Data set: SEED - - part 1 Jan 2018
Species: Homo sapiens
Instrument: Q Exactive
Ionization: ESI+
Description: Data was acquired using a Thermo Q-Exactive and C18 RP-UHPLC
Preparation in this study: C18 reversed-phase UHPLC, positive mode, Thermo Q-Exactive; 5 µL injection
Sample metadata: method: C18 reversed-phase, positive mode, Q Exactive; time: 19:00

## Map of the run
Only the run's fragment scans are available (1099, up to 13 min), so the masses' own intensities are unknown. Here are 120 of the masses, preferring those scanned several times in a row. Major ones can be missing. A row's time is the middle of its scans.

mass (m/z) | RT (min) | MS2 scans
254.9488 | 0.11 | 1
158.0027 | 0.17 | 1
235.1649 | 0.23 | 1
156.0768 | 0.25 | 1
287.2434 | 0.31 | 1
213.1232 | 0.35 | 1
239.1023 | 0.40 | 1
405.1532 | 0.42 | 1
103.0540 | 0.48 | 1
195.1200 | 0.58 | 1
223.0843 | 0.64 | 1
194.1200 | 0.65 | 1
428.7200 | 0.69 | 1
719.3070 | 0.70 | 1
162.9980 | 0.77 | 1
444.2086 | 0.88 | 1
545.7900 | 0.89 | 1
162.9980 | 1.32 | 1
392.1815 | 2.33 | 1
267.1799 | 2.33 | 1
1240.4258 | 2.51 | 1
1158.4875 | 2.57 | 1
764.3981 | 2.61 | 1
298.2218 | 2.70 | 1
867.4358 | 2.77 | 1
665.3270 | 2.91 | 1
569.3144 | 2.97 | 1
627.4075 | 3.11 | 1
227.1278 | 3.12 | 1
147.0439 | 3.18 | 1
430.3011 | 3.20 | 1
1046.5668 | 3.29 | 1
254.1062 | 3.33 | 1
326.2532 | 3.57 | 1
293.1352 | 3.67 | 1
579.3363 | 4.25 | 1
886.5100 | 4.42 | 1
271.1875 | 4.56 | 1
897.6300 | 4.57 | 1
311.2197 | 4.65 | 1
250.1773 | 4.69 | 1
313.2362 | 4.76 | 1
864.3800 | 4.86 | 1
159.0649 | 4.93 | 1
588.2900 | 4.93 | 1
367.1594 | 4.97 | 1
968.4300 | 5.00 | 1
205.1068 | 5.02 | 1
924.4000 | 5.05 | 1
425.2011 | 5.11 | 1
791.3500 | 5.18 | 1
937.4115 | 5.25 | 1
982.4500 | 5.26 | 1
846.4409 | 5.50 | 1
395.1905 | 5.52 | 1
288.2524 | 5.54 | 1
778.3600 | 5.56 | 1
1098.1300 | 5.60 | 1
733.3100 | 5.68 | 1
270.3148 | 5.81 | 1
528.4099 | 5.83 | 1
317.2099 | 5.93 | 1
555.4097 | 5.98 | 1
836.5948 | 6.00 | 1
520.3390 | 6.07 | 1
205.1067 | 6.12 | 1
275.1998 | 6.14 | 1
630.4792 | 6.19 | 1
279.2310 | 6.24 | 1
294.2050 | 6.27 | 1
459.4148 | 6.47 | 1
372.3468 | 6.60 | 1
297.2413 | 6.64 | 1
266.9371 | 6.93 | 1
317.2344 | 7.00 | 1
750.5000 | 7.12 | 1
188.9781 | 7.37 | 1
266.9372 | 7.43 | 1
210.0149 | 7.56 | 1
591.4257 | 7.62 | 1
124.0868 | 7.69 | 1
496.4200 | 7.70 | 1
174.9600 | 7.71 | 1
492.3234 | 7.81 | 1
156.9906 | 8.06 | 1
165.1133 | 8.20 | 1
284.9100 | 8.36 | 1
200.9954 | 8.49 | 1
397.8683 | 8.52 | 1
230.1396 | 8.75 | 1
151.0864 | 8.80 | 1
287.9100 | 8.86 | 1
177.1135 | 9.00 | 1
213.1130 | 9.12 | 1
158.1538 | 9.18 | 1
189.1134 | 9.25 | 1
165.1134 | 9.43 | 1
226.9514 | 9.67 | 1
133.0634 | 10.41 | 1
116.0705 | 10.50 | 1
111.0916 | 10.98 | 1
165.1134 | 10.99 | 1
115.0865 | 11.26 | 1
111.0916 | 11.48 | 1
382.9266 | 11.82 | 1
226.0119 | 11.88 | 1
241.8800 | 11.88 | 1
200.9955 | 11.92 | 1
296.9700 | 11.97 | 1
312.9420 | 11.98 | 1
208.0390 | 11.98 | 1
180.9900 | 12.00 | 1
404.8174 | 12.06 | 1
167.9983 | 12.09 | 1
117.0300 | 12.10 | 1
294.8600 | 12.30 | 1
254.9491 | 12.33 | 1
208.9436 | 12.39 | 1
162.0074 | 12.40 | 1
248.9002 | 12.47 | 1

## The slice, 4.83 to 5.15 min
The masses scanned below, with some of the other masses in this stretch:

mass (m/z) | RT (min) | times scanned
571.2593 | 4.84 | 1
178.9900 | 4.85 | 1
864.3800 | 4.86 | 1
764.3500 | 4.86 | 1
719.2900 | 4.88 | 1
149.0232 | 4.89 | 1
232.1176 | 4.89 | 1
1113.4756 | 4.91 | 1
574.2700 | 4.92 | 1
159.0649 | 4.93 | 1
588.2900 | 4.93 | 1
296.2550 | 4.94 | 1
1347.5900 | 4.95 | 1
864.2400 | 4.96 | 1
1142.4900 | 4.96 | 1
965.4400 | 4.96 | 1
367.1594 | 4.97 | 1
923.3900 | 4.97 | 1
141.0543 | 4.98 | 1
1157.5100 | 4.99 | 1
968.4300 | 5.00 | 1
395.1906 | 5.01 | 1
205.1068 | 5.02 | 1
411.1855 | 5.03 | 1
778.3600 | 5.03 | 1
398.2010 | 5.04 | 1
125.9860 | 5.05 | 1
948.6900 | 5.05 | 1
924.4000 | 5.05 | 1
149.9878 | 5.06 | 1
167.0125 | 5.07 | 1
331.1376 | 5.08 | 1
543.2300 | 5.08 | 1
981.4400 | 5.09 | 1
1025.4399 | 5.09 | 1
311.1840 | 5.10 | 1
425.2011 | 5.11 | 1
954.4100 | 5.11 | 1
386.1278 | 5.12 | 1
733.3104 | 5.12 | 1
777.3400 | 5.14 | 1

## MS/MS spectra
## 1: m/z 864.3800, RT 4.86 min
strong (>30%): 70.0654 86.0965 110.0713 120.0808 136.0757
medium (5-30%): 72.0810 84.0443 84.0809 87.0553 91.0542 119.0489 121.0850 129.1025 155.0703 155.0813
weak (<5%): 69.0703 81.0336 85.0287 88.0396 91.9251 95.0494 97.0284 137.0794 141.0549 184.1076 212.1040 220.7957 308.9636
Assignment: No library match. No confident formula. By mass alone: 129.1025 C6H13N2O+, 120.0808 C8H10N+, 91.0542 C7H7+, 87.0553 C3H7N2O+, 86.0965 C5H12N+, 84.0809 C5H10N+, 84.0443 C4H6NO+, 72.0810 C4H10N+, 70.0654 C4H8N+. Often a marker: 120.0808 (phenylalanine immonium), 91.0542 (benzyl or tropylium), 86.0965 (leucine or isoleucine immonium); isomers are possible.

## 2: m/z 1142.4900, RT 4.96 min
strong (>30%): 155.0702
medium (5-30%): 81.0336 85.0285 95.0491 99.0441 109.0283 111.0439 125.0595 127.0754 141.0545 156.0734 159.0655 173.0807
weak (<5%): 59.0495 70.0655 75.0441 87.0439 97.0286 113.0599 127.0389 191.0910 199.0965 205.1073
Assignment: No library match. No confident formula. By mass alone: 99.0441 C5H7O2+, 85.0285 C4H5O2+, 81.0336 C5H5O+.

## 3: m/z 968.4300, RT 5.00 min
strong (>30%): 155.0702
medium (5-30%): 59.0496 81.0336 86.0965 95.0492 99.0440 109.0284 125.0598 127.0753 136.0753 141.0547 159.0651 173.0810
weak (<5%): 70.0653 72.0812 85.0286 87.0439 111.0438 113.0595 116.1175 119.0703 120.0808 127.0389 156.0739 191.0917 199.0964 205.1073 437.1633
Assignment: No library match. No confident formula. By mass alone: 141.0547 C7H9O3+, 125.0598 C7H9O2+, 86.0965 C5H12N+, 81.0336 C5H5O+, 59.0496 C3H7O+.

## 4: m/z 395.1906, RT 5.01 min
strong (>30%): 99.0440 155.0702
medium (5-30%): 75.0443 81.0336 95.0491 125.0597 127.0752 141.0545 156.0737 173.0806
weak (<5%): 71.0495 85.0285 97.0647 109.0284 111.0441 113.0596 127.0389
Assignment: C17H31O10+; most likely C17H30O10 as [M+H]+. No structure assigned.
Peaks: m/z 173.0806 C8H13O4+ | m/z 155.0702 C8H11O3+ | m/z 141.0545 C7H9O3+ | m/z 127.0752 C7H11O2+ | m/z 125.0597 C7H9O2+ | m/z 99.0440 C5H7O2+ | m/z 95.0491 C6H7O+ | m/z 85.0285 C4H5O2+ | m/z 81.0336 C5H5O+ | m/z 75.0443 C3H7O2+ | m/z 71.0495 C4H7O+
Chance of each structure for C17H30O10 [M+H]+: COCC1OC(OC2C3COC(O3)C(OC)C2OC)C(OC)C(OC)C1O (in silico), p=10% | COCC1OC(OC2C3COC(O3)C(O)C2OC)C(OC)C(OC)C1OC (in silico), p=3% | COCC1OC(OC2C=C(OC)C(O)OC2CO)C(OC)C(OC)C1OC, p=3% | COCC1OC(OC2C3COC(O3)C(OC)C2OC)C(O)C(OC)C1OC (in silico), p=3% | none of these, p=81%

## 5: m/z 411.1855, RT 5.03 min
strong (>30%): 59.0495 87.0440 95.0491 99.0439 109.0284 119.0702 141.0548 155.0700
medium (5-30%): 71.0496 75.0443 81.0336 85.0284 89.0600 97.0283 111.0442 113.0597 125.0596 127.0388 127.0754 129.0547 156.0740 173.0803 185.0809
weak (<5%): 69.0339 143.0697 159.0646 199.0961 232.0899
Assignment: Best ion formula, uncertain: C17H31O11+.
Peaks: m/z 199.0961 C10H15O4+ | m/z 185.0809 C9H13O4+ | m/z 173.0803 C8H13O4+ | m/z 159.0646 C7H11O4+ | m/z 155.0700 C8H11O3+ | m/z 143.0697 C7H11O3+ | m/z 141.0548 C7H9O3+ | m/z 129.0547 C6H9O3+ | m/z 127.0754 C7H11O2+ | m/z 127.0388 C6H7O3+ | m/z 125.0596 C7H9O2+ | m/z 119.0702 C5H11O3+ | m/z 113.0597 C6H9O2+ | m/z 111.0442 C6H7O2+ | m/z 109.0284 C6H5O2+ | m/z 99.0439 C5H7O2+ | m/z 97.0283 C5H5O2+ | m/z 95.0491 C6H7O+ | m/z 89.0600 C4H9O2+ | m/z 87.0440 C4H7O2+ | m/z 85.0284 C4H5O2+ | m/z 81.0336 C5H5O+ | m/z 75.0443 C3H7O2+ | m/z 71.0496 C4H7O+ | m/z 69.0339 C4H5O+ | m/z 59.0495 C3H7O+

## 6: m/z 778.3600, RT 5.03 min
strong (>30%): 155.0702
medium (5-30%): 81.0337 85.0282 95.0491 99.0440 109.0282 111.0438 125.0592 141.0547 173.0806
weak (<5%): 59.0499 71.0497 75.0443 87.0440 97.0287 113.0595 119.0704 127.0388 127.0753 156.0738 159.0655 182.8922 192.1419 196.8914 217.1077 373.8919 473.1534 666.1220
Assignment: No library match. No confident formula. By mass alone: 141.0547 C7H9O3+, 85.0282 C4H5O2+, 81.0337 C5H5O+.

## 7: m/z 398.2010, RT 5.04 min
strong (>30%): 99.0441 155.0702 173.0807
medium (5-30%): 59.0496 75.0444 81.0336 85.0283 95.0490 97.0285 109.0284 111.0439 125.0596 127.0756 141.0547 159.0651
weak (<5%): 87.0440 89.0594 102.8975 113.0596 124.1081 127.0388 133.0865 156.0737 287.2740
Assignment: C16H32NO10+; most likely C16H28O10 as [M+NH4]+. No structure assigned.
Peaks: m/z 173.0807 C8H13O4+ | m/z 159.0651 C7H11O4+ | m/z 155.0702 C8H11O3+ | m/z 141.0547 C7H9O3+ | m/z 127.0756 C7H11O2+ | m/z 127.0388 C6H7O3+ | m/z 125.0596 C7H9O2+ | m/z 113.0596 C6H9O2+ | m/z 111.0439 C6H7O2+ | m/z 109.0284 C6H5O2+ | m/z 99.0441 C5H7O2+ | m/z 97.0285 C5H5O2+ | m/z 95.0490 C6H7O+ | m/z 87.0440 C4H7O2+ | m/z 85.0283 C4H5O2+ | m/z 81.0336 C5H5O+ | m/z 75.0444 C3H7O2+ | m/z 59.0496 C3H7O+

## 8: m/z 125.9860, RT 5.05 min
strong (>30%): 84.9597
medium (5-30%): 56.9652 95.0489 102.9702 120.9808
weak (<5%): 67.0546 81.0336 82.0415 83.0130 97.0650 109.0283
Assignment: Likely calcium adduct ion: CaC3H4NO2+.

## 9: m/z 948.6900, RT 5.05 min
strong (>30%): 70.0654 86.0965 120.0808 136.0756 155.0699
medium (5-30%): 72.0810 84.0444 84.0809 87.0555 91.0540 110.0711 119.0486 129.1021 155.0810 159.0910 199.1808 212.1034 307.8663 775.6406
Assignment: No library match. No confident formula. By mass alone: 159.0910 C10H11N2+, 120.0808 C8H10N+, 110.0711 C5H8N3+, 91.0540 C7H7+, 87.0555 C3H7N2O+, 86.0965 C5H12N+, 84.0809 C5H10N+, 84.0444 C4H6NO+, 72.0810 C4H10N+, 70.0654 C4H8N+. Often a marker: 120.0808 (phenylalanine immonium), 110.0711 (histidine immonium), 86.0965 (leucine or isoleucine immonium); isomers are possible.

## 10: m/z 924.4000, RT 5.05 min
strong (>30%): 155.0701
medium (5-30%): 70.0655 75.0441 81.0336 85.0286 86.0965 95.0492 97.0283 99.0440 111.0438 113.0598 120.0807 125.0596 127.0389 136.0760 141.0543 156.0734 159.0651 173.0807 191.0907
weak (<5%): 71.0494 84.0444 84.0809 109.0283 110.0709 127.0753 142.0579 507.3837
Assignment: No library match. No confident formula. By mass alone: 136.0760 C8H10NO+, 120.0807 C8H10N+, 113.0598 C6H9O2+, 95.0492 C6H7O+, 86.0965 C5H12N+, 85.0286 C4H5O2+, 81.0336 C5H5O+, 75.0441 C3H7O2+, 70.0655 C4H8N+. Often a marker: 136.0760 (tyrosine immonium); isomers are possible.

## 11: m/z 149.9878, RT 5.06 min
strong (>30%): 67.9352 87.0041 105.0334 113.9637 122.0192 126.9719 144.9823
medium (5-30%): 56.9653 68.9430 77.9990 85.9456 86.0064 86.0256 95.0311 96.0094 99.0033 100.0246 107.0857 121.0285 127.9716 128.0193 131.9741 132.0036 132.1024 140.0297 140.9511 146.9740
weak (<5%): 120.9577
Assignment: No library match. No confident formula.

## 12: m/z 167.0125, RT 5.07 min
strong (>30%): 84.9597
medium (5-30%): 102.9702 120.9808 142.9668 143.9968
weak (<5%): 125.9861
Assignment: Likely inorganic or metal-containing ion.

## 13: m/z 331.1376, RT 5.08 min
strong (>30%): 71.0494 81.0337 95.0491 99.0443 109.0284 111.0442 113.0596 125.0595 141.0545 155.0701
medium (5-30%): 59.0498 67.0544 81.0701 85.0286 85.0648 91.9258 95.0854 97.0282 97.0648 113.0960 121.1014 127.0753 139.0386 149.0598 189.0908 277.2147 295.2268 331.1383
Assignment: Best ion formula, uncertain: C15H23O8+.
Peaks: m/z 331.1383 precursor | m/z 189.0908 C12H13O2+ | m/z 155.0701 C8H11O3+ (loss of C7H12O5) | m/z 149.0598 C9H9O2+ (loss of C6H14O6) | m/z 141.0545 C7H9O3+ (loss of C8H14O5) | m/z 139.0386 C7H7O3+ (loss of C8H16O5) | m/z 127.0753 C7H11O2+ | m/z 125.0595 C7H9O2+ | m/z 121.1014 C9H13+ | m/z 113.0960 C7H13O+ | m/z 113.0596 C6H9O2+ | m/z 111.0442 C6H7O2+ | m/z 109.0284 C6H5O2+ | m/z 99.0443 C5H7O2+ | m/z 97.0648 C6H9O+ | m/z 97.0282 C5H5O2+ | m/z 95.0854 C7H11+ | m/z 95.0491 C6H7O+ | m/z 85.0648 C5H9O+ | m/z 85.0286 C4H5O2+ | m/z 81.0701 C6H9+ | m/z 81.0337 C5H5O+ | m/z 71.0494 C4H7O+ | m/z 67.0544 C5H7+ | m/z 59.0498 C3H7O+

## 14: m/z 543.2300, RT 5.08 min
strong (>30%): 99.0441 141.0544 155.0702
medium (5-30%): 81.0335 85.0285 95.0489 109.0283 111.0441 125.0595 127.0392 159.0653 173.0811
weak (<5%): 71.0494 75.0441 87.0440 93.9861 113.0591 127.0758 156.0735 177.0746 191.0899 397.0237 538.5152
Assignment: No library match. No confident formula. By mass alone: 127.0392 C6H7O3+, 85.0285 C4H5O2+.

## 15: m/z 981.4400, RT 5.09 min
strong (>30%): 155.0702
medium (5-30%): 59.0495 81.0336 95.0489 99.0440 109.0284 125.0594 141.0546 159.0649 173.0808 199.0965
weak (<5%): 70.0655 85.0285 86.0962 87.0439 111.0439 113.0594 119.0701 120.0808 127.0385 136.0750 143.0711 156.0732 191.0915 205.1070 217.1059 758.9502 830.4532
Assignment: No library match. No confident formula. By mass alone: 81.0336 C5H5O+, 59.0495 C3H7O+.

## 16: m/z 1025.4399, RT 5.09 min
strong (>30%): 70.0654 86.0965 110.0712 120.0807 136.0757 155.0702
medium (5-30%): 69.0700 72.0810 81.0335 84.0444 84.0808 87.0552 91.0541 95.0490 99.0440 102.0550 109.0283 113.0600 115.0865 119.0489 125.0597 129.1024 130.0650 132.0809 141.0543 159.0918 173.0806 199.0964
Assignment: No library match. No confident formula. By mass alone: 159.0918 C10H11N2+, 132.0809 C9H10N+, 130.0650 C9H8N+, 129.1024 C6H13N2O+, 120.0807 C8H10N+, 115.0865 C5H11N2O+, 113.0600 C6H9O2+, 110.0712 C5H8N3+, 102.0550 C4H8NO2+, 91.0541 C7H7+, 87.0552 C3H7N2O+, 86.0965 C5H12N+, 84.0808 C5H10N+, 84.0444 C4H6NO+, 72.0810 C4H10N+, 70.0654 C4H8N+, 69.0700 C5H9+. Often a marker: 159.0918 (tryptophan immonium), 130.0650 (indole methylene), 120.0807 (phenylalanine immonium); isomers are possible.

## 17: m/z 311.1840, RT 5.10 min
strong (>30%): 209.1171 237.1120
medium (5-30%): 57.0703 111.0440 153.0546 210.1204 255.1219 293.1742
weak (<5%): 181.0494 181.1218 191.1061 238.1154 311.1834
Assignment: C17H27O5+; most likely C17H26O5 as [M+H]+. No structure assigned.
Peaks: m/z 311.1834 precursor | m/z 293.1742 C17H25O4+ (loss of H2O) | m/z 255.1219 C13H19O5+ (loss of C4H8) | m/z 237.1120 C13H17O4+ (loss of C4H10O) | m/z 209.1171 C12H17O3+ (loss of C5H10O2) | m/z 191.1061 C12H15O2+ (loss of C5H12O3) | m/z 181.0494 C9H9O4+ (loss of C8H18O) | m/z 153.0546 C8H9O3+ (loss of C9H18O2) | m/z 111.0440 C6H7O2+ | m/z 57.0703 C4H9+

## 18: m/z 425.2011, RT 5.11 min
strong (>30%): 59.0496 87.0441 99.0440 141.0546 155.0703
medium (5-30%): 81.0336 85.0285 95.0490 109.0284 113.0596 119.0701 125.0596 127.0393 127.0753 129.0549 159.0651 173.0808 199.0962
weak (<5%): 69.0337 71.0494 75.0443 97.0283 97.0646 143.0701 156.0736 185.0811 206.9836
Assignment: Best ion formula, uncertain: C18H33O11+.
Peaks: m/z 199.0962 C10H15O4+ | m/z 185.0811 C9H13O4+ | m/z 173.0808 C8H13O4+ | m/z 159.0651 C7H11O4+ | m/z 155.0703 C8H11O3+ | m/z 141.0546 C7H9O3+ | m/z 129.0549 C6H9O3+ | m/z 127.0753 C7H11O2+ | m/z 127.0393 C6H7O3+ | m/z 125.0596 C7H9O2+ | m/z 119.0701 C5H11O3+ | m/z 113.0596 C6H9O2+ | m/z 109.0284 C6H5O2+ | m/z 99.0440 C5H7O2+ | m/z 95.0490 C6H7O+ | m/z 87.0441 C4H7O2+ | m/z 85.0285 C4H5O2+ | m/z 81.0336 C5H5O+ | m/z 59.0496 C3H7O+

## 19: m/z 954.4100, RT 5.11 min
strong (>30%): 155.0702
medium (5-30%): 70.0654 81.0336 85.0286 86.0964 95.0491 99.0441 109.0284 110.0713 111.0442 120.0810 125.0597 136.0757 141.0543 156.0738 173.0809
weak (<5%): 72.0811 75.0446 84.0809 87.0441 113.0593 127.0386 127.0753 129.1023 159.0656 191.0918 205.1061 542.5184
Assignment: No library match. No confident formula. By mass alone: 120.0810 C8H10N+, 111.0442 C6H7O2+, 99.0441 C5H7O2+, 86.0964 C5H12N+, 85.0286 C4H5O2+, 81.0336 C5H5O+, 70.0654 C4H8N+. Often a marker: 86.0964 (leucine or isoleucine immonium); isomers are possible.

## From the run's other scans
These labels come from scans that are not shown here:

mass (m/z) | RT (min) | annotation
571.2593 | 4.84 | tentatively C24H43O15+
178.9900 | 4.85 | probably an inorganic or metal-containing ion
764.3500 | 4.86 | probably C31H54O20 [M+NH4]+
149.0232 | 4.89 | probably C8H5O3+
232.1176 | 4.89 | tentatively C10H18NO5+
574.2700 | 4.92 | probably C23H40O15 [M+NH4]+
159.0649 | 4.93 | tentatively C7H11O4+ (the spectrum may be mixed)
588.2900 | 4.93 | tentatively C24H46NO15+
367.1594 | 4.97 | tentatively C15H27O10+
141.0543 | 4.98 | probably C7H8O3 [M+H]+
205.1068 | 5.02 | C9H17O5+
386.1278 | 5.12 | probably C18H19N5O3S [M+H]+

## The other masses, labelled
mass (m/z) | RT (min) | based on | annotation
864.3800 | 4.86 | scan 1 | unknown
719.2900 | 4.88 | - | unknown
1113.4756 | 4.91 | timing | probably [2M+H]+ of the molecule that gives 574.2700 (C23H40O15)
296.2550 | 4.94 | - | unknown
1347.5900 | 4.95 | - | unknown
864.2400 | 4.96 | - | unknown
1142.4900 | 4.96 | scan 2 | unknown
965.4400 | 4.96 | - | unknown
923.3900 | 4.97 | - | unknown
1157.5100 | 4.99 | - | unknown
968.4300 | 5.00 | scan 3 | unknown
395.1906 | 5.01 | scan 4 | probably C17H30O10 [M+H]+
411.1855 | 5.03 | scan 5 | tentatively C17H31O11+
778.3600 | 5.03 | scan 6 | unknown
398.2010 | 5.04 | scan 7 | probably C16H28O10 [M+NH4]+
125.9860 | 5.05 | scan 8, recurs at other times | probably a calcium adduct ion (perhaps background, or a peak's tail)
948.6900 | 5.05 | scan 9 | unknown
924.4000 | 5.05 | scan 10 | unknown
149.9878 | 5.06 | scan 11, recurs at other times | unknown (perhaps background, or a peak's tail)
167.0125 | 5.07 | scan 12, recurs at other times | probably an inorganic or metal-containing ion (perhaps background, or a peak's tail)
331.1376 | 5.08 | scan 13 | tentatively C15H23O8+
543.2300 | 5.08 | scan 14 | unknown
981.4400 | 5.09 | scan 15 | unknown
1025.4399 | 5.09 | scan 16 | unknown
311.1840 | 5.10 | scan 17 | probably C17H26O5 [M+H]+
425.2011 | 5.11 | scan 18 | tentatively C18H33O11+
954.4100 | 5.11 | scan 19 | unknown
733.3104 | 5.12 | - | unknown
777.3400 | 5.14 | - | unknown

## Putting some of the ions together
- At 4.92 min, 2 masses probably come from one molecule, C23H40O15: 574.2700 [M+NH4]+ and 1113.4756 [2M+H]+.